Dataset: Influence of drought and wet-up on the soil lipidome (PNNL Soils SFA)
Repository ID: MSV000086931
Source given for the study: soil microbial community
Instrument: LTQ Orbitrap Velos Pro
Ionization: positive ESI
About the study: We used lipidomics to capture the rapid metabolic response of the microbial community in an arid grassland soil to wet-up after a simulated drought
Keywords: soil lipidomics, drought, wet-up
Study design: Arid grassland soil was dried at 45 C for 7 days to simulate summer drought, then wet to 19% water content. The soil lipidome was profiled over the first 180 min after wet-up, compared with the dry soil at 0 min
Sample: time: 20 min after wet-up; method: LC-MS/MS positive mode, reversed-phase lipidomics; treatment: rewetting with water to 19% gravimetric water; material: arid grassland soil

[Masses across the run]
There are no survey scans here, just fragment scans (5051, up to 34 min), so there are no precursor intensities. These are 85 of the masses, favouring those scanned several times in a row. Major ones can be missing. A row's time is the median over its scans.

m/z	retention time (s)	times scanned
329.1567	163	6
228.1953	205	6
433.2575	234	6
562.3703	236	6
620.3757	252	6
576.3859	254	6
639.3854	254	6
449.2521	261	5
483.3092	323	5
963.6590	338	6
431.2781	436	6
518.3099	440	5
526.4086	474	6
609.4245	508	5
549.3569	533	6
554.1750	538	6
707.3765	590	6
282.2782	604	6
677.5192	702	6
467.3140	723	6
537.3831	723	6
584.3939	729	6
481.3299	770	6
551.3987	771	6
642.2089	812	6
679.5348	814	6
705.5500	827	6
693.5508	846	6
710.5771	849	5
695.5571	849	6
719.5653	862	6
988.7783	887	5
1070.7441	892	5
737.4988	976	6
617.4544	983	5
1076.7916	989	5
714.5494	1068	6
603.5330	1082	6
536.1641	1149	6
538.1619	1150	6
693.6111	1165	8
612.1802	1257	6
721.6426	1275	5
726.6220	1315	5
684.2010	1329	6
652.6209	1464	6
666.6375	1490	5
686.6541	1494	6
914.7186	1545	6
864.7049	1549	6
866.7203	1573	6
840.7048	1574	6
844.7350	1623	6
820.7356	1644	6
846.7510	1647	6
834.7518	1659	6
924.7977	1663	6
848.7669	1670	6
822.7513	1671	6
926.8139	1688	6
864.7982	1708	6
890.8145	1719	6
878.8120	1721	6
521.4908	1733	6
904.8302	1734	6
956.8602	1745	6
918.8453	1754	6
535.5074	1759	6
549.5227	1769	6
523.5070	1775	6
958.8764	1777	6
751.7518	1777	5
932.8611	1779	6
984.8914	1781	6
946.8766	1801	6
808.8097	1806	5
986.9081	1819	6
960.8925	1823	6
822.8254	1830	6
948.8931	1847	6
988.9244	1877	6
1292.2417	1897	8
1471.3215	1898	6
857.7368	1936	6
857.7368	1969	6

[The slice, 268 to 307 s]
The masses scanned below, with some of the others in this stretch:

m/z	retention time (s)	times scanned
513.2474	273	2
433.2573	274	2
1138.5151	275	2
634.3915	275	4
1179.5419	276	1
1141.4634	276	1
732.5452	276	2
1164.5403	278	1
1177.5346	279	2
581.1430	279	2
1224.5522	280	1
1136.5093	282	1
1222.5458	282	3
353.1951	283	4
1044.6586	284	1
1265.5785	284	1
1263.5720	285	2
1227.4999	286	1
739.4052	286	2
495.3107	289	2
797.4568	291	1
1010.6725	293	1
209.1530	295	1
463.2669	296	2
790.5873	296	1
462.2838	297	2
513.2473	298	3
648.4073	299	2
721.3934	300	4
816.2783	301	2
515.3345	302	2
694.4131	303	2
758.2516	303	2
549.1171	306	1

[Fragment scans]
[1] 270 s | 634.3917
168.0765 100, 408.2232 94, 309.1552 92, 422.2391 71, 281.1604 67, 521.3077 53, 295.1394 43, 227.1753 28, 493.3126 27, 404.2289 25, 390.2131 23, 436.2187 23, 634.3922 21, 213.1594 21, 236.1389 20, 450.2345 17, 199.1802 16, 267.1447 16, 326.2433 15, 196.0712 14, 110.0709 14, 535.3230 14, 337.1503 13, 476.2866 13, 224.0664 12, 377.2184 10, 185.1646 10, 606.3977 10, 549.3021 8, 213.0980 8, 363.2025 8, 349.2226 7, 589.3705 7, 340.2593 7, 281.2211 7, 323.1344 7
C31H52N7O7+; most likely C31H51N7O7 as [M+H]+. No structure assigned. (p = 0.71).
Peak formulas, by exact mass: 634.3922: C31H52N7O7+ precursor; 606.3977: C30H52N7O6+; 589.3705: C30H49N6O6+; 549.3021: C26H41N6O7+; 535.3230: C26H43N6O6+; 521.3077: C25H41N6O6+; 436.2187: C20H30N5O6+; 422.2391: C20H32N5O5+; 408.2232: C19H30N5O5+; 404.2289: C20H30N5O4+; 390.2131: C19H28N5O4+; 363.2025: C18H27N4O4+; 349.2226: C18H29N4O3+; 340.2593: C18H34N3O3+; 337.1503: C15H21N4O5+; 326.2433: C17H32N3O3+; 323.1344: C14H19N4O5+; 309.1552: C14H21N4O4+; 295.1394: C13H19N4O4+; 281.2211: C16H29N2O2+; 281.1604: C13H21N4O3+; 267.1447: C12H19N4O3+; 236.1389: C12H18N3O2+; 227.1753: C12H23N2O2+; 213.1594: C11H21N2O2+; 213.0980: C8H13N4O3+; 199.1802: C11H23N2O+; 196.0712: C8H10N3O3+; 185.1646: C10H21N2O+; 168.0765: C7H10N3O2+; 110.0709: C5H8N3+

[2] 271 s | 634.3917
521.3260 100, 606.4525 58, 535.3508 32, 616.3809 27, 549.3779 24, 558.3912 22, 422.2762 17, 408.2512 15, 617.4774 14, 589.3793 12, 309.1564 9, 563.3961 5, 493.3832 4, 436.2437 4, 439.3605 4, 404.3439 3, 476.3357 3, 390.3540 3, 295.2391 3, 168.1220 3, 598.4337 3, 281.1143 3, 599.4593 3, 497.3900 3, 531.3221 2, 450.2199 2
Best ion formula, uncertain: C31H52N7O7+. A better scan would help confirm this.

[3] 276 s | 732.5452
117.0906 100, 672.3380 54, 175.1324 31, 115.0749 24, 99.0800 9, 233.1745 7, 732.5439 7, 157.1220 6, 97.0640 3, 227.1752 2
Likely PPG (12), CC(O)COC(C)COC(C)COC(C)COC(C)COC(C)COC(C)COC(C)COC(C)COC(C)COC(C)COC(C)CO (C36H74O13, [M+NH4]+). (p = 0.86). Class: Organooxygen compounds.
Peak formulas, by exact mass: 732.5439: C36H78NO13+ precursor; 233.1745: C12H25O4+; 175.1324: C9H19O3+; 157.1220: C9H17O2+; 117.0906: C6H13O2+; 115.0749: C6H11O2+; 99.0800: C6H11O+
Structure candidates for C36H74O13 [M+NH4]+, most likely first: PPG (12), CC(O)COC(C)COC(C)COC(C)COC(C)COC(C)COC(C)COC(C)COC(C)COC(C)COC(C)COC(C)CO (86%); not listed (14%)

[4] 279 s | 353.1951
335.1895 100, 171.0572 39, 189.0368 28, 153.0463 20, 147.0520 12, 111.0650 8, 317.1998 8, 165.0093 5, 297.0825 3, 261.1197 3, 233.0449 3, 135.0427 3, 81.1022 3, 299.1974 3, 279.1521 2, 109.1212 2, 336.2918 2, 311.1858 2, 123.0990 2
Ion formula C19H29O6+; adduct and structure open. A better scan would help confirm this.

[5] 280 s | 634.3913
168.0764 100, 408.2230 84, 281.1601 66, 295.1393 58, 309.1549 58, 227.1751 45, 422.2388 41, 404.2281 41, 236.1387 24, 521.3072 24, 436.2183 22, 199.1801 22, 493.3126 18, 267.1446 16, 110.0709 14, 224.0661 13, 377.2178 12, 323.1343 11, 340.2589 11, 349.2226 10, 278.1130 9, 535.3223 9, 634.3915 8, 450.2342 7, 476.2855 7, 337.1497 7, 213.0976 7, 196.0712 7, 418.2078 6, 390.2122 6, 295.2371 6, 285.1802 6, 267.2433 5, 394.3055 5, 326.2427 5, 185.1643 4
C31H52N7O7+; most likely C31H51N7O7 as [M+H]+. No structure assigned. (p = 0.71).
Peak formulas, by exact mass: 634.3915: C31H52N7O7+ precursor; 535.3223: C26H43N6O6+; 521.3072: C25H41N6O6+; 476.2855: C24H38N5O5+; 450.2342: C21H32N5O6+; 436.2183: C20H30N5O6+; 422.2388: C20H32N5O5+; 418.2078: C20H28N5O5+; 408.2230: C19H30N5O5+; 404.2281: C20H30N5O4+; 394.3055: C22H40N3O3+; 390.2122: C19H28N5O4+; 377.2178: C19H29N4O4+; 349.2226: C18H29N4O3+; 340.2589: C18H34N3O3+; 337.1497: C15H21N4O5+; 326.2427: C17H32N3O3+; 323.1343: C14H19N4O5+; 309.1549: C14H21N4O4+; 295.2371: C17H31N2O2+; 295.1393: C13H19N4O4+; 281.1601: C13H21N4O3+; 267.2433: C16H31N2O+; 267.1446: C12H19N4O3+; 236.1387: C12H18N3O2+; 227.1751: C12H23N2O2+; 224.0661: C9H10N3O4+; 213.0976: C8H13N4O3+; 199.1801: C11H23N2O+; 196.0712: C8H10N3O3+; 185.1643: C10H21N2O+; 168.0764: C7H10N3O2+; 110.0709: C5H8N3+

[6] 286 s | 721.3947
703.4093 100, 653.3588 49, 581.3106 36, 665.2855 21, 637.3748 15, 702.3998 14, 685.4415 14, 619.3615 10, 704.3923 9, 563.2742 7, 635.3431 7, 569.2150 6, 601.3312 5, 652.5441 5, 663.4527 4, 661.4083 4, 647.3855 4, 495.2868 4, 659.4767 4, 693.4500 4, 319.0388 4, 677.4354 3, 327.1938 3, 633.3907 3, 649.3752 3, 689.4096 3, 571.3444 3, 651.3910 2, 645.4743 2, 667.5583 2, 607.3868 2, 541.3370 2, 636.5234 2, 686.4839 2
Best ion formula, uncertain: C43H53N4O6+. A better scan would help confirm this. Some main peaks are unassigned, so the spectrum may be mixed.

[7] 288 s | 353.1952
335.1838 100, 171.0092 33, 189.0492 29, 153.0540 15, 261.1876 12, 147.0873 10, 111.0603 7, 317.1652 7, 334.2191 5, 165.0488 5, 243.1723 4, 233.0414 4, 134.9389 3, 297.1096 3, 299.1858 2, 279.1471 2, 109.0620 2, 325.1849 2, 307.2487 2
C19H29O6+; most likely C19H28O6 as [M+H]+. No structure assigned. A better scan would help confirm this. (p = 0.91).
Peak formulas, by exact mass: 335.1838: C19H27O5+; 153.0540: C8H9O3+

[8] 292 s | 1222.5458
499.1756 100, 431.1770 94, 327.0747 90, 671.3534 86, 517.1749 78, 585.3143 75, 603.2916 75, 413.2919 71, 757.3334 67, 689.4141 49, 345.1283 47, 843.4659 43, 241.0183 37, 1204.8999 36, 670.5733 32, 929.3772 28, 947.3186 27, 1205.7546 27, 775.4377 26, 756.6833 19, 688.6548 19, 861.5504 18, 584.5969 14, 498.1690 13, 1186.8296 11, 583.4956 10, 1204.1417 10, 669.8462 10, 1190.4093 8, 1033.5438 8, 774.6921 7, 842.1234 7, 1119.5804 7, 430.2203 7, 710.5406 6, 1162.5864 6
Best ion formula, uncertain: C56H88NO28+. This ion alone may not settle the call.

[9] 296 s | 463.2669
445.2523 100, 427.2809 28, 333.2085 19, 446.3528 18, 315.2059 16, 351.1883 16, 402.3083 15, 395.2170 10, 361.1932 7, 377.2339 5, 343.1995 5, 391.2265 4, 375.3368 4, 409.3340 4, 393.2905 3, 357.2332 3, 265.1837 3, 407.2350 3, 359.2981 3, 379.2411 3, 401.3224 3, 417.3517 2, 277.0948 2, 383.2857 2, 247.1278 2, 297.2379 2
Best ion formula, uncertain: C26H39O7+. A better scan would help confirm this.

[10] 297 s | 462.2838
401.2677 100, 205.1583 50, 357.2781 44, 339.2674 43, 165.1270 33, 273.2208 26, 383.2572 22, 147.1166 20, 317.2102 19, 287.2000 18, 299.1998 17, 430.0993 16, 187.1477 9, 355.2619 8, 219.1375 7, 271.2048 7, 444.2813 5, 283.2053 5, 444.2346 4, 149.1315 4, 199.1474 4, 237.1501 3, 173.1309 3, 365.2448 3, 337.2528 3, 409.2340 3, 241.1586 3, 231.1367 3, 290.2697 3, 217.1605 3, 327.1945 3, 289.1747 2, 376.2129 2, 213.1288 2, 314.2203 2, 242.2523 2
Best ion formula, uncertain: C26H40NO6+. (p = 0.55).
Peak formulas, by exact mass: 401.2677: C25H37O4+; 383.2572: C25H35O3+; 357.2781: C24H37O2+; 355.2619: C24H35O2+; 339.2674: C24H35O+; 317.2102: C20H29O3+; 299.1998: C20H27O2+; 287.2000: C19H27O2+; 283.2053: C20H27O+; 273.2208: C19H29O+; 271.2048: C19H27O+; 219.1375: C14H19O2+; 205.1583: C14H21O+; 187.1477: C14H19+; 165.1270: C11H17O+; 147.1166: C11H15+

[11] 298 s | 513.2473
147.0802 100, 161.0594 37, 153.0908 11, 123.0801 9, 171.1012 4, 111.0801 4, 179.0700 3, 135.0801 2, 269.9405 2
Ranked ion formulas (unconfirmed): C29H37O8+ 0.84. Assuming C29H37O8+: assigned product ions: 171.1012 C9H15O3+, 161.0594 C10H9O2+, 153.0908 C9H13O2+, 147.0802 C10H11O+, 123.0801 C8H11O+. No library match.

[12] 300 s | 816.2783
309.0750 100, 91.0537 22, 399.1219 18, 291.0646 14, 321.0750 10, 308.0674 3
Best ion formula, uncertain: C50H42NO10+. (p = 0.67).
Peak formulas, by exact mass: 399.1219: C25H19O5+; 321.0750: C19H13O5+; 309.0750: C18H13O5+; 291.0646: C18H11O4+; 91.0537: C7H7+
Structure candidates for C50H38O10 [M+NH4]+, most likely first: O=C(Cc1ccccc1)Oc1c(OC(=O)Cc2ccccc2)c(-c2ccc(O)cc2)c(OC(=O)Cc2ccccc2)c(OC(=O)Cc2ccccc2)c1-c1ccc(O)cc1 (45%); not listed (55%)

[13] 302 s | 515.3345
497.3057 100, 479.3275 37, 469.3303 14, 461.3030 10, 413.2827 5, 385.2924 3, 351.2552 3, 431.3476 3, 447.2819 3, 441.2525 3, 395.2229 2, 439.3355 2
Ion formula C31H47O6+; adduct and structure open. A better scan would help confirm this. Some main peaks are unassigned, so the spectrum may be mixed.

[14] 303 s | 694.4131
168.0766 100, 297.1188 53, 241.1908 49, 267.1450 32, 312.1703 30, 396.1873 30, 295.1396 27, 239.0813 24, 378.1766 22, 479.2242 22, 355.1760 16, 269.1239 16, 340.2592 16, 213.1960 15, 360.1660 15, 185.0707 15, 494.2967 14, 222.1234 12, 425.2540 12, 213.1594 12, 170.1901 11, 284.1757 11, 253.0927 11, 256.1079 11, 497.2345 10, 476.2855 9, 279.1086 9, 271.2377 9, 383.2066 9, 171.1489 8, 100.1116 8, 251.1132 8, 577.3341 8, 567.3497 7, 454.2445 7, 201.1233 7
Best ion formula, uncertain: C33H56N7O9+. (p = 0.51).
Peak formulas, by exact mass: 497.2345: C21H33N6O8+; 494.2967: C24H40N5O6+; 425.2540: C24H33N4O3+; 396.1873: C17H26N5O6+; 378.1766: C17H24N5O5+; 360.1660: C17H22N5O4+; 355.1760: C19H23N4O3+; 340.2592: C18H34N3O3+; 312.1703: C18H22N3O2+; 297.1188: C12H17N4O5+; 295.1396: C13H19N4O4+; 284.1757: C17H22N3O+; 279.1086: C12H15N4O4+; 271.2377: C15H31N2O2+; 269.1239: C11H17N4O4+; 267.1450: C12H19N4O3+; 256.1079: C14H14N3O2+; 253.0927: C10H13N4O4+; 251.1132: C11H15N4O3+; 241.1908: C13H25N2O2+; 239.0813: C14H11N2O2+; 222.1234: C11H16N3O2+; 213.1960: C12H25N2O+; 213.1594: C11H21N2O2+; 201.1233: C9H17N2O3+; 185.0707: C11H9N2O+; 171.1489: C9H19N2O+; 170.1901: C11H24N+; 168.0766: C7H10N3O2+; 100.1116: C6H14N+

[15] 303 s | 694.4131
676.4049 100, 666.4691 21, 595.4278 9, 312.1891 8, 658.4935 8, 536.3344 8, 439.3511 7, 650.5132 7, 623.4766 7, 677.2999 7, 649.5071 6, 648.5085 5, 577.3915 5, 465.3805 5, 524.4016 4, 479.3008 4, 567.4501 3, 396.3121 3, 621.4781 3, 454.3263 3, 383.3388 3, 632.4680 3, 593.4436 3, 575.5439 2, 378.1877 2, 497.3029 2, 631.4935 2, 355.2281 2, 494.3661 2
Losses from the precursor: H2O to 676.4049. No formula scored well. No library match.

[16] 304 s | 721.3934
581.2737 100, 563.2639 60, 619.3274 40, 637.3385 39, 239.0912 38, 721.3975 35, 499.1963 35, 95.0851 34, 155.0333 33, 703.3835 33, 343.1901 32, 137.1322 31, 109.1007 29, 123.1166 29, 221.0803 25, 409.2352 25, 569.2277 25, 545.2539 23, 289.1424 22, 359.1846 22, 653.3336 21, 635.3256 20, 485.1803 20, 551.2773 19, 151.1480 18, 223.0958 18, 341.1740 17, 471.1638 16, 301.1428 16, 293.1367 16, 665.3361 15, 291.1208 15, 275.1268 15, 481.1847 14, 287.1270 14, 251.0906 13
Best ion formula, uncertain: C43H53N4O6+. A better scan would help confirm this. (p = 0.76).
Peak formulas, by exact mass: 721.3975: C43H53N4O6+ precursor; 703.3835: C43H51N4O5+; 581.2737: C34H37N4O5+; 563.2639: C34H35N4O4+; 551.2773: C36H39O5+; 545.2539: C34H33N4O3+; 499.1963: C28H27N4O5+; 485.1803: C27H25N4O5+; 481.1847: C28H25N4O4+; 471.1638: C26H23N4O5+; 409.2352: C26H33O4+; 293.1367: C16H21O5+; 291.1208: C16H19O5+; 289.1424: C17H21O4+; 287.1270: C17H19O4+; 275.1268: C16H19O4+; 251.0906: C13H15O5+; 223.0958: C12H15O4+; 221.0803: C12H13O4+; 155.0333: C7H7O4+; 151.1480: C11H19+; 137.1322: C10H17+; 123.1166: C9H15+; 109.1007: C8H13+; 95.0851: C7H11+

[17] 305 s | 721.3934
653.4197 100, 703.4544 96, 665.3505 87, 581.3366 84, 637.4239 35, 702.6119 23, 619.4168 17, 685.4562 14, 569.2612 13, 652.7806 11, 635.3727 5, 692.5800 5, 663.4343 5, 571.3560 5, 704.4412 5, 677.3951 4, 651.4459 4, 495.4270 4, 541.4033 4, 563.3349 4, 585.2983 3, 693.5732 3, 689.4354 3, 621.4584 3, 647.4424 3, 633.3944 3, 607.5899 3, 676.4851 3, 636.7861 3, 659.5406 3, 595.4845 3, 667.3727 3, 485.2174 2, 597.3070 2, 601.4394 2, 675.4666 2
Best ion formula, uncertain: C43H53N4O6+. A better scan would help confirm this. Some main peaks are unassigned, so the spectrum may be mixed.

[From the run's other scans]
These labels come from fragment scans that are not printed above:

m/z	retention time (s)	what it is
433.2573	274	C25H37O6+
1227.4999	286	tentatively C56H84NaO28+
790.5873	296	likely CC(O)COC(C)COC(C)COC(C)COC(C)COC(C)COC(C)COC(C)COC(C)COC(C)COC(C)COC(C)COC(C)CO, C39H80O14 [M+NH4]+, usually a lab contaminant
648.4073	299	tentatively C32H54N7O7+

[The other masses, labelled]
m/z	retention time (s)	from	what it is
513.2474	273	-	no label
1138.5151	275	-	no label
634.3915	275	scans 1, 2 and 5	probably C31H51N7O7 [M+H]+
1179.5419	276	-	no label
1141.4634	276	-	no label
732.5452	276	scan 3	likely PPG (12), C36H74O13 [M+NH4]+, usually a lab contaminant
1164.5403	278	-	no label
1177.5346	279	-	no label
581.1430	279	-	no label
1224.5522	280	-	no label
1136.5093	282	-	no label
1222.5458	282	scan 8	tentatively C56H88NO28+
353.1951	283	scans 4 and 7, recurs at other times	probably C19H28O6 [M+H]+ (perhaps background, or a peak's tail)
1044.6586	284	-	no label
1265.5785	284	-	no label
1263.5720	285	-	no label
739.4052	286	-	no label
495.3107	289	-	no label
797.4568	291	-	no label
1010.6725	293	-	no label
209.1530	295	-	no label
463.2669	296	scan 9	tentatively C26H39O7+
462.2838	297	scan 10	tentatively C26H40NO6+
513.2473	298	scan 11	no label
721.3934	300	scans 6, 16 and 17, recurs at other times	tentatively C43H53N4O6+ (the spectrum may be mixed) (perhaps background, or a peak's tail)
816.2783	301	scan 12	tentatively C50H42NO10+
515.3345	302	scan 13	probably C31H47O6+ (the spectrum may be mixed)
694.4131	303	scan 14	tentatively C33H56N7O9+
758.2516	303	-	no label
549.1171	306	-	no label